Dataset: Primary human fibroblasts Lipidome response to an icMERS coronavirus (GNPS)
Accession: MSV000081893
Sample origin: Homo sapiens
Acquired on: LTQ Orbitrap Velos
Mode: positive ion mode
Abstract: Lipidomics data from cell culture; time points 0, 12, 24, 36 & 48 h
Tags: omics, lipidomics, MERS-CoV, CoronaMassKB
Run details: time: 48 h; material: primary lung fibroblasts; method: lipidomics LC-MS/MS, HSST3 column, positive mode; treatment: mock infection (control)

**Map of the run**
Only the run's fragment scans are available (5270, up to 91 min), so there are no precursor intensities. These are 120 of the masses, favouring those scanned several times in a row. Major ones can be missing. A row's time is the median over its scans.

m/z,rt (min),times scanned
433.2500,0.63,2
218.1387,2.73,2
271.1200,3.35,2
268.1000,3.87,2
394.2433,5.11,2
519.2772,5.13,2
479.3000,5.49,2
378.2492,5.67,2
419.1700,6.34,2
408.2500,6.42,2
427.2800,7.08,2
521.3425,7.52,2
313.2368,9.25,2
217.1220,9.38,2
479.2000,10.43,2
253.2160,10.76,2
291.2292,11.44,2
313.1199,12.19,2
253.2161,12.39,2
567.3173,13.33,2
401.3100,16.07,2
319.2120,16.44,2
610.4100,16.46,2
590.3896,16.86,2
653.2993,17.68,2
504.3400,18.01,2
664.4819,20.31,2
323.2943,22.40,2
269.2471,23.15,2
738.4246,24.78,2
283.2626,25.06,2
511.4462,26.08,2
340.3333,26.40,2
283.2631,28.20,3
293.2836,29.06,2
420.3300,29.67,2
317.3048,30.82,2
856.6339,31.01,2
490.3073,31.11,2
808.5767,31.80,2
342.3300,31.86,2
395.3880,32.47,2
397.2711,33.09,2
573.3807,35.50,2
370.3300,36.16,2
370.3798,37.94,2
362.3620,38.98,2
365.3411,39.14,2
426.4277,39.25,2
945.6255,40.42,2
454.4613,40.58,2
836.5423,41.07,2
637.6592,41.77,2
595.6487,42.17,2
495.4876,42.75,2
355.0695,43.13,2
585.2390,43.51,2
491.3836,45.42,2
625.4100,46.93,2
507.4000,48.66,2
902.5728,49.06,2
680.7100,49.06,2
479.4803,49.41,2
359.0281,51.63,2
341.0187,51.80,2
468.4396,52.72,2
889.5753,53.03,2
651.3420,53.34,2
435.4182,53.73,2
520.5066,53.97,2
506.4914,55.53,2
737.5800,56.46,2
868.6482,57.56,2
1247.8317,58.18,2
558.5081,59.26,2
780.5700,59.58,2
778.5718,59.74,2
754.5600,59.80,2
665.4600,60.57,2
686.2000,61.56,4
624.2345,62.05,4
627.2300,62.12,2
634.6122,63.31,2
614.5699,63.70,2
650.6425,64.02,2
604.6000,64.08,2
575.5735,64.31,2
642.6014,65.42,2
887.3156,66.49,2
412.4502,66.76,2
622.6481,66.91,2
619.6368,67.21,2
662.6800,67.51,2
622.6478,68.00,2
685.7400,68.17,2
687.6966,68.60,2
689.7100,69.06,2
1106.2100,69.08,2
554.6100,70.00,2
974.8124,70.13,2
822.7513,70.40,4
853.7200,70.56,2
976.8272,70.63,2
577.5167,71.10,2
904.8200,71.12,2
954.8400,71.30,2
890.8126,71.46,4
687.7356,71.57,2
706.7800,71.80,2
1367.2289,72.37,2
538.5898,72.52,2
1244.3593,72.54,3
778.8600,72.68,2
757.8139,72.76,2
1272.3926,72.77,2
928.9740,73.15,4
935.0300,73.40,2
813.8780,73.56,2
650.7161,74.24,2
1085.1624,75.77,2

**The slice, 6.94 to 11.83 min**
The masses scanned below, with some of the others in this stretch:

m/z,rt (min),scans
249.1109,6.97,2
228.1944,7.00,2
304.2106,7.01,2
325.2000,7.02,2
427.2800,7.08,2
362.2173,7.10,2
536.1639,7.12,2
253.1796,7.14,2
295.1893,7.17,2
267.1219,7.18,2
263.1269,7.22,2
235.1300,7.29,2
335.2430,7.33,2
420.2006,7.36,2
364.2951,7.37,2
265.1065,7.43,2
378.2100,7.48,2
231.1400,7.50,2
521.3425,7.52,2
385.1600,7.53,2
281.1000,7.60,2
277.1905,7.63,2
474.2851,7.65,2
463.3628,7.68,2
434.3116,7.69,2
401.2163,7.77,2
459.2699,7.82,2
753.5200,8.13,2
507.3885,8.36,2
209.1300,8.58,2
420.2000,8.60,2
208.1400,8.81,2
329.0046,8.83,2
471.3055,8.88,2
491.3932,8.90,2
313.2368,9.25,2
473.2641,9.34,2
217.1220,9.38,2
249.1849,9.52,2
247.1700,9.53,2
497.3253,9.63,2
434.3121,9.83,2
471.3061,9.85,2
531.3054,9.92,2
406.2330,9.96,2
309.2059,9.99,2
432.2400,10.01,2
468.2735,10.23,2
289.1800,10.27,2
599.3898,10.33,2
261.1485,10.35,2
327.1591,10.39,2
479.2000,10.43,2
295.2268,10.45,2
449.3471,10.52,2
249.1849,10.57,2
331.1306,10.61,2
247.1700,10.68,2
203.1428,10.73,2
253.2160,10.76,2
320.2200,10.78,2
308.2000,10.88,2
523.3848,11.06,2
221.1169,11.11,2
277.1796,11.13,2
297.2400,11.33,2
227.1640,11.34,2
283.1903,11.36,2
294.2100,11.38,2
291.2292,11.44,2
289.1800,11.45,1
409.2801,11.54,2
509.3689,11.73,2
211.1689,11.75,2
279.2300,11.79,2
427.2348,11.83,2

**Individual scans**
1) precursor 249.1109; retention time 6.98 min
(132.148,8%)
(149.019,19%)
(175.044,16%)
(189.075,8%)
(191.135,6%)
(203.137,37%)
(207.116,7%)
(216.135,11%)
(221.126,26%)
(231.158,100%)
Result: Ion formula C14H17O4+; adduct and structure open. A better scan would help confirm this. Some main peaks are unassigned, so the spectrum may be mixed.

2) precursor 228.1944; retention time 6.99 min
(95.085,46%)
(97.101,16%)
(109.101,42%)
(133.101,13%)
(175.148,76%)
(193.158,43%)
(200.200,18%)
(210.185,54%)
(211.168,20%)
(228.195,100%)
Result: Ion formula probably C13H26NO2+. A better scan would help confirm this. Estimated probability 0.66.
Peak assignments:
  95.085 C7H11+
  97.101 C7H13+
  109.101 C8H13+
  133.101 C10H13+
  175.148 C13H19+ (2 H2O + NH3 lost)
  193.158 C13H21O+ (H2O + NH3 lost)
  200.200 C12H26NO+ (CO lost)
  210.185 C13H24NO+ (H2O lost)
  211.168 C13H23O2+ (NH3 lost)
  228.195 precursor

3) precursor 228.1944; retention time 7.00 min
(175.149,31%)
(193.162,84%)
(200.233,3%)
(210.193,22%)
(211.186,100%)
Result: Ion formula probably C13H26NO2+. A better scan would help confirm this. Some main peaks are unassigned, so the spectrum may be mixed.

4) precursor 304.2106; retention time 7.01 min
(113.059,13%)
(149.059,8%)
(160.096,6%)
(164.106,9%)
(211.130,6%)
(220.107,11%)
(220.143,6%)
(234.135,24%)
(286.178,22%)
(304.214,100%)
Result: Formula candidates: C15H30NO5+, score 0.41.

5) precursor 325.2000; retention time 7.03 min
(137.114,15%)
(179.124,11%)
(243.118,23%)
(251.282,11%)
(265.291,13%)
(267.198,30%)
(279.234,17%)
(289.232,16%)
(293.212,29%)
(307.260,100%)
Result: Ion formula C18H29O5+; adduct and structure open. A better scan would help confirm this. Some main peaks are unassigned, so the spectrum may be mixed.

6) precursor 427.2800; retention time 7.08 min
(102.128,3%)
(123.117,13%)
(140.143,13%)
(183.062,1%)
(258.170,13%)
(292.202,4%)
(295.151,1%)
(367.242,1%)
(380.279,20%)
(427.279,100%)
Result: Small ions: 140.143 C9H18N+, 123.117 C9H15+, 102.128 C6H16N+.

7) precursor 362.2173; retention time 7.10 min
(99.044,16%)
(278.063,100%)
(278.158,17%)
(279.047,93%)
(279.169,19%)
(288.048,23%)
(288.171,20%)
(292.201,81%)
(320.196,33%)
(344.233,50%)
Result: Ion formula probably C17H32NO7+. The call may need more than this one scan.

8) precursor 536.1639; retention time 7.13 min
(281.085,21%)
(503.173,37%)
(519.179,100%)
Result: Reads as siloxane background ion. A better scan would help confirm this. Estimated probability 0.93.

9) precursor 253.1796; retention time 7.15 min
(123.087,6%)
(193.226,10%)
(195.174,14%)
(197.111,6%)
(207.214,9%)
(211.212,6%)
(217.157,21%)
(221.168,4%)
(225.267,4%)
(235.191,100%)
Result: Ion formula C15H25O3+; adduct and structure open. A better scan would help confirm this. Some main peaks are unassigned, so the spectrum may be mixed.

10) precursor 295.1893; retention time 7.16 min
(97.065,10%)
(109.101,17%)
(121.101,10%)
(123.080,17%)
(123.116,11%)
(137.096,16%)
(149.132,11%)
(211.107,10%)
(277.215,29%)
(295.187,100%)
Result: Ion formula C17H27O4+; adduct and structure open. Estimated probability 0.98.
Peak assignments:
  97.065 C6H9O+
  109.101 C8H13+
  121.101 C9H13+
  123.080 C8H11O+
  123.116 C9H15+
  137.096 C9H13O+
  149.132 C11H17+
  295.187 precursor

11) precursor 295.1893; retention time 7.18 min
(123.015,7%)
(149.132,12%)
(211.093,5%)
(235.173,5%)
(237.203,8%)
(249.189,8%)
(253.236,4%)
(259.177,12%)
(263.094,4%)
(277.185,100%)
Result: Ion formula probably C17H27O4+. Some main peaks are unassigned, so the spectrum may be mixed.

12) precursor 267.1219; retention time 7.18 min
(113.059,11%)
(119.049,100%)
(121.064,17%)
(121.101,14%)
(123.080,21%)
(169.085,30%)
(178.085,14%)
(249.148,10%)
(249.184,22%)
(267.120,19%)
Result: Ion formula probably C14H19O5+. Estimated probability 0.59.
Peak assignments:
  113.059 C6H9O2+
  119.049 C8H7O+
  121.064 C8H9O+
  121.101 C9H13+
  123.080 C8H11O+
  169.085 C9H13O3+ (C5H6O2 lost)
  267.120 precursor

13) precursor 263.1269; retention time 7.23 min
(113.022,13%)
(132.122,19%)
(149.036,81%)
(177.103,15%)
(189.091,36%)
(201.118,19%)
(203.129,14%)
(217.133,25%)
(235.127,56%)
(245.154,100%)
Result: Ion formula probably C15H19O4+. Some main peaks are unassigned, so the spectrum may be mixed.

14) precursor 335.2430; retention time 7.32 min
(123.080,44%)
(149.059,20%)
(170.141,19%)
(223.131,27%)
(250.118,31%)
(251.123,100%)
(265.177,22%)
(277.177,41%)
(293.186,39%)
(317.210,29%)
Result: Unknown.

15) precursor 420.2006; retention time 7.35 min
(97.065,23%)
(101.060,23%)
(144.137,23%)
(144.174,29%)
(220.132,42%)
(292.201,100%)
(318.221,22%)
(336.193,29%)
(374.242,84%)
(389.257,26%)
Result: Small ions: 144.174 C9H22N+.

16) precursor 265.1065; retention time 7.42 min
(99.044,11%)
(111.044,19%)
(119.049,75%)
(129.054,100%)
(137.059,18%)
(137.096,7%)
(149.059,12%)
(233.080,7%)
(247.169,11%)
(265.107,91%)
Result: Ion formula probably C14H17O5+. Estimated probability 0.65.
Peak assignments:
  99.044 C5H7O2+
  111.044 C6H7O2+
  119.049 C8H7O+
  129.054 C6H9O3+
  137.059 C8H9O2+
  137.096 C9H13O+
  149.059 C9H9O2+
  233.080 C13H13O4+ (CH4O lost)
  265.107 precursor
Candidates for C14H16O5 [M+H]+, with the chance of each:
  Cc1ccc(C(=O)OC2COC3C(O)COC23)cc1 19%
  Cc1ccccc1C(=O)OC1COC2C(O)COC12 (in silico) 3%
  other 78%

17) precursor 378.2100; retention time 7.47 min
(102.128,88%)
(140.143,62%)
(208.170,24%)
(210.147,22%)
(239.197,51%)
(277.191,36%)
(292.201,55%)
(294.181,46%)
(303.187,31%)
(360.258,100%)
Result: Small ions: 140.143 C9H18N+, 102.128 C6H16N+.

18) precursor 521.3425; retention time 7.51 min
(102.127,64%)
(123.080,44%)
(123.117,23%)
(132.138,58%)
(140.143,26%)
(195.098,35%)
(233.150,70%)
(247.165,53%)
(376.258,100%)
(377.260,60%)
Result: Small ions: 140.143 C9H18N+, 132.138 C7H18NO+, 123.117 C9H15+, 102.127 C6H16N+.

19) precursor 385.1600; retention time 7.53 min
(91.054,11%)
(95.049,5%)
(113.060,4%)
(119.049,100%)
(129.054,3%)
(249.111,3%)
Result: Likely formula C22H24O6 ([M+H]+, ion C22H25O6+). Estimated probability 0.85. Likely class: Benzene and substituted derivatives.
Peak assignments:
  91.054 C7H7+
  95.049 C6H7O+
  113.060 C6H9O2+
  119.049 C8H7O+
Candidates for C22H24O6 [M+H]+, with the chance of each:
  COC1CC(OC(=O)c2ccc(C)cc2)C(COC(=O)c2ccc(C)cc2)O1 9%
  COC1CC(OC(=O)c2ccc(C)cc2)C(OC(=O)c2ccc(C)cc2)CO1 4%
  other 87%

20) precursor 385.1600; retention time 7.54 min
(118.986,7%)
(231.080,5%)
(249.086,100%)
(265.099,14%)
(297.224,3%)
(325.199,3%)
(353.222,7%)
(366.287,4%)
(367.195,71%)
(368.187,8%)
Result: Ion formula C22H25O6+; adduct and structure open. A better scan would help confirm this. Some main peaks are unassigned, so the spectrum may be mixed.

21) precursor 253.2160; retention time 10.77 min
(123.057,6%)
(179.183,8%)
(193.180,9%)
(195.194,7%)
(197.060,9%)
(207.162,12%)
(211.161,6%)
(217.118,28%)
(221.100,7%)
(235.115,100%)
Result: Ion formula C16H29O2+; adduct and structure open. A better scan would help confirm this. Some main peaks are unassigned, so the spectrum may be mixed.

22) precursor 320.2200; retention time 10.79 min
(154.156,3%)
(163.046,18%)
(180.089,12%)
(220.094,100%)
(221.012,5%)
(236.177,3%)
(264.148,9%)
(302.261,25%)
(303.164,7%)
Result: Ion formula C19H30NO3+; adduct and structure open. A better scan would help confirm this. Some main peaks are unassigned, so the spectrum may be mixed.

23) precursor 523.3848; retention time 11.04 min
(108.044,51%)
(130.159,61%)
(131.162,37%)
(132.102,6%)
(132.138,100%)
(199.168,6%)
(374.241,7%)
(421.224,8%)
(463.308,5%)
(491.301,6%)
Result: Formula candidates: C26H56N2O6P+, score 0.11. Small ions: 132.138 C7H18NO+, 130.159 C8H20N+.

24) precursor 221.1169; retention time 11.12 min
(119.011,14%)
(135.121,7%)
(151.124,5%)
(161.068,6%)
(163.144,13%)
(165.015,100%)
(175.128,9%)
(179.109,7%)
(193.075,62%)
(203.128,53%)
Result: Ion formula probably C13H17O3+. A better scan would help confirm this. Some main peaks are unassigned, so the spectrum may be mixed.

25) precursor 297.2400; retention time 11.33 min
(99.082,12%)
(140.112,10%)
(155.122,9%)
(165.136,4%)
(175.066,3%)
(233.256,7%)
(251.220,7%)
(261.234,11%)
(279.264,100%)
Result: Ion formula C18H33O3+; adduct and structure open. A better scan would help confirm this. Some main peaks are unassigned, so the spectrum may be mixed.

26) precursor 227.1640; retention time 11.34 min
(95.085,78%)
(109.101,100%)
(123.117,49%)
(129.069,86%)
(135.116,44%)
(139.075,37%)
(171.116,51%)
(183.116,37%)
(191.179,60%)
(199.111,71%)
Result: Likely formula C13H22O3 ([M+H]+, ion C13H23O3+). Estimated probability 0.92.
Peak assignments:
  95.085 C7H11+
  109.101 C8H13+
  123.117 C9H15+
  129.069 C10H9+
  135.116 C10H15+ (C3H8O3 lost)
  139.075 C8H11O2+ (C5H12O lost)

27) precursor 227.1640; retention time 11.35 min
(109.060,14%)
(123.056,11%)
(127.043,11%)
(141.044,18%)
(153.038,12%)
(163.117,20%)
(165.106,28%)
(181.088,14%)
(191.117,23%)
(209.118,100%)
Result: Ion formula C13H23O3+; adduct and structure open. A better scan would help confirm this. Some main peaks are unassigned, so the spectrum may be mixed.

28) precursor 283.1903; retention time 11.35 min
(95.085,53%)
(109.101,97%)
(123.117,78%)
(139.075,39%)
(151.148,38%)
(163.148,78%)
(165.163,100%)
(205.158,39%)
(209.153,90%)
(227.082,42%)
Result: Likely formula C16H26O4 ([M+H]+, ion C16H27O4+). Estimated probability 0.85.
Peak assignments:
  95.085 C7H11+
  109.101 C8H13+
  123.117 C9H15+
  139.075 C8H11O2+
  151.148 C11H19+
  163.148 C12H19+
  165.163 C12H21+
  205.158 C14H21O+ (C2H6O3 lost)
  209.153 C13H21O2+ (C3H6O2 lost)

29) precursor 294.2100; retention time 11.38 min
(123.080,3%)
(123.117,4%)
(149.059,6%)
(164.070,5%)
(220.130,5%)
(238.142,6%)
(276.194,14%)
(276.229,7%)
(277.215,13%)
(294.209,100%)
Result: Not annotated.

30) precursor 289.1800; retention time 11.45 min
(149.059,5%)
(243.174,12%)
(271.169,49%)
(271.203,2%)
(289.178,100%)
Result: Likely formula C18H24O3 ([M+H]+, ion C18H25O3+). Estimated probability 0.93.
Peak assignments:
  149.059 C9H9O2+
  243.174 C17H23O+ (CH2O2 lost)
  271.169 C18H23O2+ (H2O lost)
  289.178 precursor

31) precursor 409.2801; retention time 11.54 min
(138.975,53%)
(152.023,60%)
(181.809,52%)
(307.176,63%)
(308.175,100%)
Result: Ion formula probably C21H37N4O4+. This ion alone may not settle the call.

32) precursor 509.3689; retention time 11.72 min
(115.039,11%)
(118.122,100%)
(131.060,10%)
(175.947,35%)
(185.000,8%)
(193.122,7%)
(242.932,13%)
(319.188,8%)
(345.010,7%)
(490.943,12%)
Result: Small ions: 118.122 C6H16NO+, 115.039 C5H7O3+.

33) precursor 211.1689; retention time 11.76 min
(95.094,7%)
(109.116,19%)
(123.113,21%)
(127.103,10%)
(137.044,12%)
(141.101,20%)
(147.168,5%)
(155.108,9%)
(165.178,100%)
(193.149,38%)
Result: Ion formula C13H23O2+; adduct and structure open. A better scan would help confirm this. Some main peaks are unassigned, so the spectrum may be mixed.

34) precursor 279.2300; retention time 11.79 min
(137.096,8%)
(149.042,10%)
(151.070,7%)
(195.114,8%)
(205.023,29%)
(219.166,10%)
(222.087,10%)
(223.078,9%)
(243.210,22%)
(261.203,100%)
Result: Ion formula C18H31O2+; adduct and structure open. A better scan would help confirm this. Some main peaks are unassigned, so the spectrum may be mixed.

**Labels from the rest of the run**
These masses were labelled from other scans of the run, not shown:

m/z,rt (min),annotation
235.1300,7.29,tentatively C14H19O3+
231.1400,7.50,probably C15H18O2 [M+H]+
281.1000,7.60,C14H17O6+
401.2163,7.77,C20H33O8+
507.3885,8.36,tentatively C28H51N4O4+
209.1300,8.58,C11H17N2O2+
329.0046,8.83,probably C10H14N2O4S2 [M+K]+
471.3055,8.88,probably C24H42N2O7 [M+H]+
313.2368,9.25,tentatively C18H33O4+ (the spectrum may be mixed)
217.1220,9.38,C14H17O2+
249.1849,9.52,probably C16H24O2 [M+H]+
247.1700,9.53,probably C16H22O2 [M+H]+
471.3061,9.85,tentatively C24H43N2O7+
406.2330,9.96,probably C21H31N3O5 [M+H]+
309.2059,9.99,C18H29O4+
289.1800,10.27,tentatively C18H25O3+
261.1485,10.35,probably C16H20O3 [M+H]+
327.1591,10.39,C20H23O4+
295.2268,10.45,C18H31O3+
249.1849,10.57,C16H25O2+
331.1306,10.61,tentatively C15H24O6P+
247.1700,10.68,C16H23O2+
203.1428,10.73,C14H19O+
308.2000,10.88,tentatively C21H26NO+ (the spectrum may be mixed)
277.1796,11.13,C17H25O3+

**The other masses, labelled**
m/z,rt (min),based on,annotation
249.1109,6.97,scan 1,probably C14H17O4+ (the spectrum may be mixed)
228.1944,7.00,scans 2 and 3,tentatively C13H26NO2+
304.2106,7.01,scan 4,unknown
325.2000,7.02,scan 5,probably C18H29O5+ (the spectrum may be mixed)
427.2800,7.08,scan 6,unknown
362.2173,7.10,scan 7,tentatively C17H32NO7+
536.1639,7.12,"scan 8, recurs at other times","probably a siloxane background ion (perhaps background, or a peak's tail)"
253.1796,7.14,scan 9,probably C15H25O3+ (the spectrum may be mixed)
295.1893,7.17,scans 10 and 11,C17H27O4+
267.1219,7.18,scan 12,tentatively C14H19O5+
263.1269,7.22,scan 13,tentatively C15H19O4+ (the spectrum may be mixed)
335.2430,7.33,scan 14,unknown
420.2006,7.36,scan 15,unknown
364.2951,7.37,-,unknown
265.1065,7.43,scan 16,tentatively C14H17O5+
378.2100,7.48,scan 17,unknown
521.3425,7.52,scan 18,unknown
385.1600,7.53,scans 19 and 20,probably C22H24O6 [M+H]+
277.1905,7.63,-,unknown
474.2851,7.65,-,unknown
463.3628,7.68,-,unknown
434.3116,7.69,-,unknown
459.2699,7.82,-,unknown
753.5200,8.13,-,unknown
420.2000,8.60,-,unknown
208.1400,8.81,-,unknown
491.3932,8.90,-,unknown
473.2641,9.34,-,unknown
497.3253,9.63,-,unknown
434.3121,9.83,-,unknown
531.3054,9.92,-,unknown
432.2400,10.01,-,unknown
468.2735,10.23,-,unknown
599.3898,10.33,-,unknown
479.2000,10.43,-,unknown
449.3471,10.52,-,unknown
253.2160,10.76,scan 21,probably C16H29O2+ (the spectrum may be mixed)
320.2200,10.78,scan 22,probably C19H30NO3+ (the spectrum may be mixed)
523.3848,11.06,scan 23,unknown
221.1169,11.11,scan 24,tentatively C13H17O3+ (the spectrum may be mixed)
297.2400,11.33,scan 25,probably C18H33O3+ (the spectrum may be mixed)
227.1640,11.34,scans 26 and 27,probably C13H22O3 [M+H]+
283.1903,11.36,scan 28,probably C16H26O4 [M+H]+
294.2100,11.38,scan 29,unknown
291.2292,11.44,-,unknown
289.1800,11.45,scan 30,probably C18H24O3 [M+H]+
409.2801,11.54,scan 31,tentatively C21H37N4O4+
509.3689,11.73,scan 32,unknown
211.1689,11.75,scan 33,probably C13H23O2+ (the spectrum may be mixed)
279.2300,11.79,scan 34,probably C18H31O2+ (the spectrum may be mixed)
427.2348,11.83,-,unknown